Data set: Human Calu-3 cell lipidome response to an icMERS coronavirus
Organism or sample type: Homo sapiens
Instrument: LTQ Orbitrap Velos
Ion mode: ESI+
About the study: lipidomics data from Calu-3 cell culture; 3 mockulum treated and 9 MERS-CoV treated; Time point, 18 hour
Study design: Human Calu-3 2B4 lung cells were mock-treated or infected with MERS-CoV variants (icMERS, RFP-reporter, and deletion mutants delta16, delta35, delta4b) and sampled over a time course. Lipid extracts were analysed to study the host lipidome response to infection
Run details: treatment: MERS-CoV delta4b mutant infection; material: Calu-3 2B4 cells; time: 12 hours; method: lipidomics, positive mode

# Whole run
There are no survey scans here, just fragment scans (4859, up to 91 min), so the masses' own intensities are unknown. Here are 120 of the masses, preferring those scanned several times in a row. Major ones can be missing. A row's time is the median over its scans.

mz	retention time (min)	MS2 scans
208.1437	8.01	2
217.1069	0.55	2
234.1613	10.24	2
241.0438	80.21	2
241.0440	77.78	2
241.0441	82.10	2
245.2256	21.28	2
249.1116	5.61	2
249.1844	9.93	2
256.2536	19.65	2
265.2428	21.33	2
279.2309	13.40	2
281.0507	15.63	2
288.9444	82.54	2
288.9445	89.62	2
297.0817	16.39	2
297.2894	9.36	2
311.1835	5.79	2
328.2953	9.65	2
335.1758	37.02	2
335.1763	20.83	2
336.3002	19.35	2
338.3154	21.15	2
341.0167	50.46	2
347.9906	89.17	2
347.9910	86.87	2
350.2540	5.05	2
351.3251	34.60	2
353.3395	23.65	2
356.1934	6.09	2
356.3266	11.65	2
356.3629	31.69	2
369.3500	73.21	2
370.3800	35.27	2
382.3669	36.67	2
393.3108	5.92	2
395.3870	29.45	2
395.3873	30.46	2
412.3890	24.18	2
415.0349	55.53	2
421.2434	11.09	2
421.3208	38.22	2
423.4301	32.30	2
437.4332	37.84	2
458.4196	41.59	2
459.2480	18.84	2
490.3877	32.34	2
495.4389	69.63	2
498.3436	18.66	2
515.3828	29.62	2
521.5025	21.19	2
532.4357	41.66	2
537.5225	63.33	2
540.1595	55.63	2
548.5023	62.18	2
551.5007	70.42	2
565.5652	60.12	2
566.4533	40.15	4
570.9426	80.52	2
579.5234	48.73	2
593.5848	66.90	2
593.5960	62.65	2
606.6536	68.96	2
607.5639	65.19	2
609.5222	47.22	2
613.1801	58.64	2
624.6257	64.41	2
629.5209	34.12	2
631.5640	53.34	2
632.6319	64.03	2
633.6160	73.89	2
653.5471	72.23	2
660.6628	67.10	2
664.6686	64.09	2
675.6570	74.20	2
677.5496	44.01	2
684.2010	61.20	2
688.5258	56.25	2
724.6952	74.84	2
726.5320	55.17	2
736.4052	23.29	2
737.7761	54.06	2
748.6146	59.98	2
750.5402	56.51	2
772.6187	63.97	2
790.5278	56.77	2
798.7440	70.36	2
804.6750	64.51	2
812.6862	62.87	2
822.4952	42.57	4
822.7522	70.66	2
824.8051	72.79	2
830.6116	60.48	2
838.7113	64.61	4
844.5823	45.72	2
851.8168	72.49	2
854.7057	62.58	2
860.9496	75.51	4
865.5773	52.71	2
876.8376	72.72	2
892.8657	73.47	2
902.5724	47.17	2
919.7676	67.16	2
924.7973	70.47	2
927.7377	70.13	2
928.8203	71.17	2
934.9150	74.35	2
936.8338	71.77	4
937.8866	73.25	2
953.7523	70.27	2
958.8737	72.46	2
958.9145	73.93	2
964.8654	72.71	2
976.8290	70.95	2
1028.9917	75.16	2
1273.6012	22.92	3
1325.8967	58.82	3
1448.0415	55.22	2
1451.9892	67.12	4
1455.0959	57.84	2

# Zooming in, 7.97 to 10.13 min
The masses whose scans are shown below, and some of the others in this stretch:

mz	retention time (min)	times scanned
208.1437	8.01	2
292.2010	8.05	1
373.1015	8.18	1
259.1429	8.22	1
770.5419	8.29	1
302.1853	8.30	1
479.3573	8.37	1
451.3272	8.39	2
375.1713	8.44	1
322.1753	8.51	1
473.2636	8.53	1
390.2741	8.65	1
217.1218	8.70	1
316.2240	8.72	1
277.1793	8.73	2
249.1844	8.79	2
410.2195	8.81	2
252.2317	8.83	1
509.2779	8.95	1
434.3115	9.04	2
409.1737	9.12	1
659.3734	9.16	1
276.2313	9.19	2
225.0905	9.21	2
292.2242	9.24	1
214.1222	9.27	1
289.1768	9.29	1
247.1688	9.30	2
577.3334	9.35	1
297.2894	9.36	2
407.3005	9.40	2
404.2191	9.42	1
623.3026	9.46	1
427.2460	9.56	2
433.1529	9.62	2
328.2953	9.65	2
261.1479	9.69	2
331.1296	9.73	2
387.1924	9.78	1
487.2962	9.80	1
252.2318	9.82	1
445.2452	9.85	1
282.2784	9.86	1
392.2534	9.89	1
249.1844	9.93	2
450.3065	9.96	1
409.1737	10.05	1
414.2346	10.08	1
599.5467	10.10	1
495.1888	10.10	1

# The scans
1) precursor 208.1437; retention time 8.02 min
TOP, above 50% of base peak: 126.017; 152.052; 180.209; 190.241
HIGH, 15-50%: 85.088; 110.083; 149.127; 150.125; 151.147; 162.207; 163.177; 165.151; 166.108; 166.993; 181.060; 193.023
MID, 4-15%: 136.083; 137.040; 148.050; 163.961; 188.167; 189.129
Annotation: The ion is C11H18N3O+. This scan alone may not settle the call. Some main peaks are unassigned, so the spectrum may be mixed.

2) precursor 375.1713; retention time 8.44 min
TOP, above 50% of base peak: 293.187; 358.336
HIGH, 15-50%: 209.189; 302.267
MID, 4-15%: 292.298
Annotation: Ion formula probably C22H28ClO3+. Some main peaks are unassigned, so the spectrum may be mixed.

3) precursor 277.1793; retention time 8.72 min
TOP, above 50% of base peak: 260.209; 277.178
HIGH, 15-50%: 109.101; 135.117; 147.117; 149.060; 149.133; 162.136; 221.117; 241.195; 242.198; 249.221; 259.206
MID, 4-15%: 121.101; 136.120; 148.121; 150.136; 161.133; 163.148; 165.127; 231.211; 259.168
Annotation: C17H25O3+; most likely C17H24O3 as [M+H]+. No structure assigned.

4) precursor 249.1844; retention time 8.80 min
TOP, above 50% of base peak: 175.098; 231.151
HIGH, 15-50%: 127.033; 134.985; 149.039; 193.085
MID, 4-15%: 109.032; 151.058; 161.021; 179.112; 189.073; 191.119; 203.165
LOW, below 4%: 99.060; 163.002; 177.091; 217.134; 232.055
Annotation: The ion is C16H25O2+. This scan alone may not settle the call. Some main peaks are unassigned, so the spectrum may be mixed.

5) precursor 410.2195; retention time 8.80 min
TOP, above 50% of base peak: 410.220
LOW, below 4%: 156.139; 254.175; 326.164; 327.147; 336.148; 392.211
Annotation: Tentative formulas, best first: C18H36NO7S+, score 0.56. If right, neutral C18H35NO7S, [M+H]+. Assuming C18H36NO7S+: fragments: 392.211 C18H34NO6S+, 336.148 C14H26NO6S+, 327.147 C13H27O7S+, 326.164 C13H28NO6S+, 254.175 C14H24NO3+, 156.139 C9H18NO+. Neutral losses: H2O to 392.211.

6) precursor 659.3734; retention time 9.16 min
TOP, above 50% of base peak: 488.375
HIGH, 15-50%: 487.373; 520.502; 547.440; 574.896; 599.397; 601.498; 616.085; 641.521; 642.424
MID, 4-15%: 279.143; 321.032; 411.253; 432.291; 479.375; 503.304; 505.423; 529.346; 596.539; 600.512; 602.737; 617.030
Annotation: Ion formula probably C32H55N2O12+. Another ion of the same compound would help confirm this. Some main peaks are unassigned, so the spectrum may be mixed.

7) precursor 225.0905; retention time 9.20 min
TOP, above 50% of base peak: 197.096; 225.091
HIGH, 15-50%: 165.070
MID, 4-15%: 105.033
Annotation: [M+H-H2O]+ of C15H14O3; best candidate, uncertain: methyl 2-hydroxy-2,2-diphenylacetate, COC(=O)C(O)(c1ccccc1)c1ccccc1. (p = 0.69).
Possible structures for C15H14O3 [M+H-H2O]+ (probability): 0.69 methyl 2-hydroxy-2,2-diphenylacetate, COC(=O)C(O)(c1ccccc1)c1ccccc1; 0.31 none of these
Peaks: 105.033 C7H5O+ loss of C8H8O; 165.070 C13H9+ loss of C2H4O2; 197.096 C14H13O+ loss of CO; 225.091 C15H13O2+ precursor

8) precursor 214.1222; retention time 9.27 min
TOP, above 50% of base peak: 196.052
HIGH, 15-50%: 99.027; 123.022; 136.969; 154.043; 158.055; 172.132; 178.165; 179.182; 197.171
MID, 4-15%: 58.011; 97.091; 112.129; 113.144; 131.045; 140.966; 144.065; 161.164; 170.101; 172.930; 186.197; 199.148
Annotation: The ion is C14H16NO+. This scan alone may not settle the call. Some main peaks are unassigned, so the spectrum may be mixed.

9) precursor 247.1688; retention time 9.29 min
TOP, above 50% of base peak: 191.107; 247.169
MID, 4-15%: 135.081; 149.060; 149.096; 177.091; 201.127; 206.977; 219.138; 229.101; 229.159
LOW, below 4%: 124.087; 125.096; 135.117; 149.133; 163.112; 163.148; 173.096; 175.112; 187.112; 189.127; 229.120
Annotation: The ion is C16H23O2+. (p = 1.00).
Peaks: 125.096 C8H13O+ loss of C8H10O; 135.081 C9H11O+ loss of C7H12O; 135.117 C10H15+ loss of C6H8O2; 149.060 C9H9O2+ loss of C7H14; 149.096 C10H13O+ loss of C6H10O; 149.133 C11H17+ loss of C5H6O2; 163.112 C11H15O+ loss of C5H8O; 163.148 C12H19+ loss of C4H4O2; 173.096 C12H13O+ loss of C4H10O; 175.112 C12H15O+ loss of C4H8O; 177.091 C11H13O2+ loss of C5H10; 187.112 C13H15O+ loss of C3H8O; 189.127 C13H17O+ loss of C3H6O; 191.107 C12H15O2+ loss of C4H8; 201.127 C14H17O+ loss of C2H6O; 219.138 C14H19O2+ loss of C2H4; 229.159 C16H21O+ loss of H2O; 247.169 C16H23O2+ precursor

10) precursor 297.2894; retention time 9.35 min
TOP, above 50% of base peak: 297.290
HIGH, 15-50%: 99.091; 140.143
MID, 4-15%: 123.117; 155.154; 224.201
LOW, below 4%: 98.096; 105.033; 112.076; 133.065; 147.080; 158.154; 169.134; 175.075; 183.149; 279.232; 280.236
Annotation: C18H37N2O+; most likely C18H36N2O as [M+H]+. No structure assigned. (p = 0.86).
Possible structures for C18H36N2O [M+H]+ (probability): 0.16 N-(2,2,6,6-tetramethylpiperidin-4-yl)nonanamide, CCCCCCCCC(=O)NC1CC(C)(C)NC(C)(C)C1; 0.14 CC1(C)CC(OC2CC(C)(C)NC(C)(C)C2)CC(C)(C)N1; 0.10 CC1(C)CCCC(C)(C)N1N1C(C)(C)CC(O)CC1(C)C; 0.60 none of these
Peaks: 98.096 C6H12N+ loss of C12H25NO; 99.091 C5H11N2+ loss of C13H26O; 112.076 C6H10NO+ loss of C12H27N; 123.117 C9H15+ loss of C9H22N2O; 140.143 C9H18N+ loss of C9H19NO; 155.154 C9H19N2+ loss of C9H18O; 158.154 C9H20NO+ loss of C9H17N; 169.134 C9H17N2O+ loss of C9H20; 183.149 C10H19N2O+ loss of C8H18; 224.201 C14H26NO+ loss of C4H11N; 297.290 C18H37N2O+ precursor

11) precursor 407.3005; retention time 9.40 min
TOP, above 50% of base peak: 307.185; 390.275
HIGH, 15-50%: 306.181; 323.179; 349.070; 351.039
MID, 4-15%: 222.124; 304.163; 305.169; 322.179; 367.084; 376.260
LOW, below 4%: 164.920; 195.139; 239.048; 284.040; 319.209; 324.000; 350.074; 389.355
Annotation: Ion formula probably C22H39N4O3+. This scan alone may not settle the call.

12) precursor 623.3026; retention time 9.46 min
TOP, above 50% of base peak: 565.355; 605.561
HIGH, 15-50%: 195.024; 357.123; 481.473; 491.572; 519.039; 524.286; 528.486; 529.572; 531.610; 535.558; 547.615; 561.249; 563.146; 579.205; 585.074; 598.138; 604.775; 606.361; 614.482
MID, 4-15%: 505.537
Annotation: Ion formula probably C30H48NaO12+. Another ion of the same compound would help confirm this.

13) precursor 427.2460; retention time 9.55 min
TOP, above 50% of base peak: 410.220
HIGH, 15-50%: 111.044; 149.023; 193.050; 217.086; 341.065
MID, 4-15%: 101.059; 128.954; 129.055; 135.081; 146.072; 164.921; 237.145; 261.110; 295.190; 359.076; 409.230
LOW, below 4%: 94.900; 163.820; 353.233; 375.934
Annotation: Neutral losses: NH3 to 410.220. By mass alone: 135.081 C9H11O+, 129.055 C6H9O3+, 111.044 C6H7O2+.

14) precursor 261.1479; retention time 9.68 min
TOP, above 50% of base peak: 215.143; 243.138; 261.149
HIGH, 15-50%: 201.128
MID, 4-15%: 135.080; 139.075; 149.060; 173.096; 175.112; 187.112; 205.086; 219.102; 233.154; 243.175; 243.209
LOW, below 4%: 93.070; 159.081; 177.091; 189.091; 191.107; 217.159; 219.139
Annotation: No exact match. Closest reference: parthenolide, C=C1C(=O)OC2C1CCC(C)=CCCC1(C)OC21 ([M+H-H2O]+ 231.1380), shifted by +30.0106 (+CH2O). That gives C16H21O3+. The formula is firmer than the structure.
Peaks: 93.070 C7H9+ loss of C9H12O3; 135.080 C9H11O+ loss of C7H10O2; 149.060 C9H9O2+ loss of C7H12O; 159.081 C11H11O+ loss of C5H10O2; 173.096 C12H13O+ loss of C4H8O2; 175.112 C12H15O+ loss of C4H6O2; 177.091 C11H13O2+ loss of C5H8O; 187.112 C13H15O+ loss of C3H6O2; 189.091 C12H13O2+ loss of C4H8O; 191.107 C12H15O2+ loss of C4H6O; 201.128 C14H17O+ loss of C2H4O2; 205.086 C12H13O3+ loss of C4H8; 215.143 C15H19O+ loss of CH2O2; 217.159 C15H21O+ loss of CO2; 219.102 C13H15O3+ loss of C3H6; 219.139 C14H19O2+ loss of C2H2O; 233.154 C15H21O2+ loss of CO; 243.138 C16H19O2+ loss of H2O; 261.149 C16H21O3+ precursor

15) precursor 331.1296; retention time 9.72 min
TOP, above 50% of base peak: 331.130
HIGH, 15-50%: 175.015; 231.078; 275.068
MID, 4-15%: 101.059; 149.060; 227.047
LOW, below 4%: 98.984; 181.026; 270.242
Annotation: Ion formula probably C15H24O6P+. (p = 0.50).
Possible structures for C15H23O6P [M+H]+ (probability): 0.15 CCCCOP(=O)(OCC1(CO)COC1)Oc1ccccc1 (in silico); 0.85 none of these
Peaks: 98.984 H4O4P+; 101.059 C5H9O2+; 149.060 C9H9O2+ loss of C6H15O4P; 175.015 C6H8O4P+ loss of C9H16O2; 227.047 C10H12O4P+ loss of C5H12O2; 231.078 C10H16O4P+ loss of C5H8O2; 275.068 C11H16O6P+ loss of C4H8; 331.130 C15H24O6P+ precursor

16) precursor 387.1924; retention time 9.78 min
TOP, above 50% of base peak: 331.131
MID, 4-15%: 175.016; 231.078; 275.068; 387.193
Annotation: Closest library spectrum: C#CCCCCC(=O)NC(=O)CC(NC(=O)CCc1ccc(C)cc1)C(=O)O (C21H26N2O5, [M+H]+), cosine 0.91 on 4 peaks; too weak to name it. Tentative formulas, best first: C19H32O6P+, score 0.44. Neutral losses: C4H8 to 331.131.

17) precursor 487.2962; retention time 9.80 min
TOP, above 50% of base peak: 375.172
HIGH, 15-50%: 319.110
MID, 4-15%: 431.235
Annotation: [M+H]+ of C29H43O4P; best candidate, uncertain: CC(C)(C)c1cc2c(c(C(C)(C)C)c1)OP(=O)(O)Oc1c(cc(C(C)(C)C)cc1C(C)(C)C)C2. (p = 0.54). Class: Organic phosphoric acids and derivatives.
Possible structures for C29H43O4P [M+H]+ (probability): 0.54 CC(C)(C)c1cc2c(c(C(C)(C)C)c1)OP(=O)(O)Oc1c(cc(C(C)(C)C)cc1C(C)(C)C)C2; 0.04 CC(C)(C)c1ccc2c(C(C)(C)C)c1Cc1c(C(C)(C)C)ccc(c1C(C)(C)C)OP(=O)(O)O2; 0.04 COP1(=O)Oc2c(cc(C(C)(C)C)cc2C(C)(C)C)-c2cc(C(C)(C)C)cc(C(C)(C)C)c2O1; 0.04 CC(C)(C)c1cc2c(c(C(C)(C)C)c1)Cc1c(cc(C(C)(C)C)cc1C(C)(C)C)OP(=O)(O)O2; 0.34 none of these
Peaks: 319.110 C17H20O4P+ loss of C12H24; 375.172 C21H28O4P+ loss of C8H16; 431.235 C25H36O4P+ loss of C4H8

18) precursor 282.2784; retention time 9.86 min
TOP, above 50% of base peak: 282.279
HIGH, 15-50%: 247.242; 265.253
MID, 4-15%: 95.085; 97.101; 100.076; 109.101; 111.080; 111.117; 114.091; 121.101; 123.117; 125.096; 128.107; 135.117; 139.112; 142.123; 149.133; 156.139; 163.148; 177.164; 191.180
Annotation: Lipid FA 18:1 amide (C18H35NO, [M+H]+), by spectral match.
Peaks: 95.085 C7H11+ loss of C11H25NO; 97.101 C7H13+ loss of C11H23NO; 100.076 C5H10NO+ loss of C13H26; 109.101 C8H13+ loss of C10H23NO; 111.080 C7H11O+ loss of C11H25N; 111.117 C8H15+ loss of C10H21NO; 114.091 C6H12NO+ loss of C12H24; 121.101 C9H13+; 123.117 C9H15+ loss of C9H21NO; 125.096 C8H13O+ loss of C10H23N; 128.107 C7H14NO+ loss of C11H22; 135.117 C10H15+; 139.112 C9H15O+ loss of C9H21N; 142.123 C8H16NO+ loss of C10H20; 149.133 C11H17+; 156.139 C9H18NO+ loss of C9H18; 247.242 C18H31+ loss of H2O + NH3; 265.253 C18H33O+ loss of NH3; 282.279 C18H36NO+ precursor

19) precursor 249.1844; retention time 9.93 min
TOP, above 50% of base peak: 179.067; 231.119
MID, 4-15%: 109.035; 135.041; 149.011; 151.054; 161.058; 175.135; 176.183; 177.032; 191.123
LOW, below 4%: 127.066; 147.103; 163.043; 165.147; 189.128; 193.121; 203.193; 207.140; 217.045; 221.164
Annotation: The ion is C16H25O2+. This scan alone may not settle the call. Some main peaks are unassigned, so the spectrum may be mixed.

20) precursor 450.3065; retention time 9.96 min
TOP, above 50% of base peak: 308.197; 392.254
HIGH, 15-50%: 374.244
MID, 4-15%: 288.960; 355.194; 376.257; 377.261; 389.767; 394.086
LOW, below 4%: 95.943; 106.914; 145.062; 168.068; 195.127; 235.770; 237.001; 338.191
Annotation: No annotation.

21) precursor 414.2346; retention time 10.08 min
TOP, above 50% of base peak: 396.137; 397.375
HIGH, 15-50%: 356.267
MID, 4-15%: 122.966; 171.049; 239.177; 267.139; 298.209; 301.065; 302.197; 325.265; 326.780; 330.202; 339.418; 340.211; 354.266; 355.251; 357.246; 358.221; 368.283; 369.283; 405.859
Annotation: The ion is C21H33N3NaO4+. Another ion of the same compound would help confirm this.

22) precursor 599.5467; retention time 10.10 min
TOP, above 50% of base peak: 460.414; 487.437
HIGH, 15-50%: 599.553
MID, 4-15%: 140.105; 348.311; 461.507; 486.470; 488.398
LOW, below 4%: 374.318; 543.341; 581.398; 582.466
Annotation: C35H67N8+; most likely C35H66N8 as [M+H]+. No structure assigned. This scan alone may not settle the call. (p = 0.79).
Possible structures for C35H66N8 [M+H]+ (probability): 0.20 CC(C)(C)CC(C)(C)Nc1nc2nc(n1)N(C1CC(C)(C)NC(C)(C)C1)CCCCCCN2C1CC(C)(C)NC(C)(C)C1; 0.05 Cc1nc(NC2CCCCC2)nc(N(CCCCCCN(C)C2CC(C)(C)NC(C)(C)C2)C2CC(C)(C)NC(C)(C)C2)n1; 0.75 none of these
Peaks: 460.414 C26H50N7+ loss of C9H17N; 487.437 C28H53N7+•; 599.553 C35H67N8+ precursor

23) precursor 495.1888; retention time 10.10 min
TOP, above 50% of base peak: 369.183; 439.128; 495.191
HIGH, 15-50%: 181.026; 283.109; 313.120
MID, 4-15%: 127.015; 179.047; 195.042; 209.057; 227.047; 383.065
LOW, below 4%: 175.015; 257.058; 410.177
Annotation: Tentative formulas, best first: C21H37O9P2+, score 0.61. If right, neutral C21H36O9P2, [M+H]+. Assuming C21H37O9P2+: assigned ions: 439.128 C17H29O9P2+, 383.065 C13H21O9P2+, 369.183 C19H30O5P+, 313.120 C15H22O5P+, 283.109 C14H20O4P+, 227.047 C10H12O4P+, 209.057 C7H14O5P+, 195.042 C6H12O5P+, 181.026 C5H10O5P+, 179.047 C6H12O4P+, 127.015 C2H8O4P+. Neutral losses: C4H8 to 439.128.

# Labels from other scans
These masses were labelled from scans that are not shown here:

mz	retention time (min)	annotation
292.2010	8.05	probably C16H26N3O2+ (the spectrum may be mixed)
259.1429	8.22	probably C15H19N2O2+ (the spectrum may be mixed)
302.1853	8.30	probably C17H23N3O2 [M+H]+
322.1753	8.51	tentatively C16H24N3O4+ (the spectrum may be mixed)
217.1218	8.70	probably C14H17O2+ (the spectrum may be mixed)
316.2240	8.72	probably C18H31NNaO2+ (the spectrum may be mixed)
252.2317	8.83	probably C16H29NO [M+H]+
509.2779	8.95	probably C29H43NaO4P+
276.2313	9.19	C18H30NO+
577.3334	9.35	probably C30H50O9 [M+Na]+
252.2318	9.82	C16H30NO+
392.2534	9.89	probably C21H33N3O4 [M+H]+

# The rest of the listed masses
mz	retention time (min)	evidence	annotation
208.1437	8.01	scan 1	probably C11H18N3O+ (the spectrum may be mixed)
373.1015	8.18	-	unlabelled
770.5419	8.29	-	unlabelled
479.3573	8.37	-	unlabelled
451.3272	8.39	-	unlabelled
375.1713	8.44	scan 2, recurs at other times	tentatively C22H28ClO3+ (the spectrum may be mixed) (perhaps background, or a peak's tail)
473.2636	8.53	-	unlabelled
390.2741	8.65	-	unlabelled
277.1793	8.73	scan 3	probably C17H24O3 [M+H]+
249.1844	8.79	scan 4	probably C16H25O2+ (the spectrum may be mixed)
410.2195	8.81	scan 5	unlabelled
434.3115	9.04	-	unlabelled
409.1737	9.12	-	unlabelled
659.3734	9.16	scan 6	tentatively C32H55N2O12+ (the spectrum may be mixed)
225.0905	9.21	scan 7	tentatively methyl 2-hydroxy-2,2-diphenylacetate, C15H14O3 [M+H-H2O]+
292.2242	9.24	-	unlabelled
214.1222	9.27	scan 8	probably C14H16NO+ (the spectrum may be mixed)
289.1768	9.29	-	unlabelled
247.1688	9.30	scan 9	C16H23O2+
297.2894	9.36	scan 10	probably C18H36N2O [M+H]+
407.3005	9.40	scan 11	tentatively C22H39N4O3+
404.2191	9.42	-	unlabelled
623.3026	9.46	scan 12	tentatively C30H48NaO12+
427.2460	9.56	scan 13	unlabelled
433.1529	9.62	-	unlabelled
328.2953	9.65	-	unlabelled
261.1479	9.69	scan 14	C16H21O3+
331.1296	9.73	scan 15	tentatively C15H24O6P+
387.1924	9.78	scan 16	unlabelled
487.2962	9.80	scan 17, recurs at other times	tentatively CC(C)(C)c1cc2c(c(C(C)(C)C)c1)OP(=O)(O)Oc1c(cc(C(C)(C)C)cc1C(C)(C)C)C2, C29H43O4P [M+H]+, usually a lab contaminant (perhaps background, or a peak's tail)
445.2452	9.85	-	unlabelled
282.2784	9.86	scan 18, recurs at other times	putatively FA 18:1 amide, C18H35NO [M+H]+, usually a lab contaminant (perhaps background, or a peak's tail)
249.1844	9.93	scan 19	probably C16H25O2+ (the spectrum may be mixed)
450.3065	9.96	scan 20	unlabelled
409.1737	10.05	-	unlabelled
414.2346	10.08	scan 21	probably C21H33N3NaO4+
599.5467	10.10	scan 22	probably C35H66N8 [M+H]+
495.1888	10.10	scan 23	unlabelled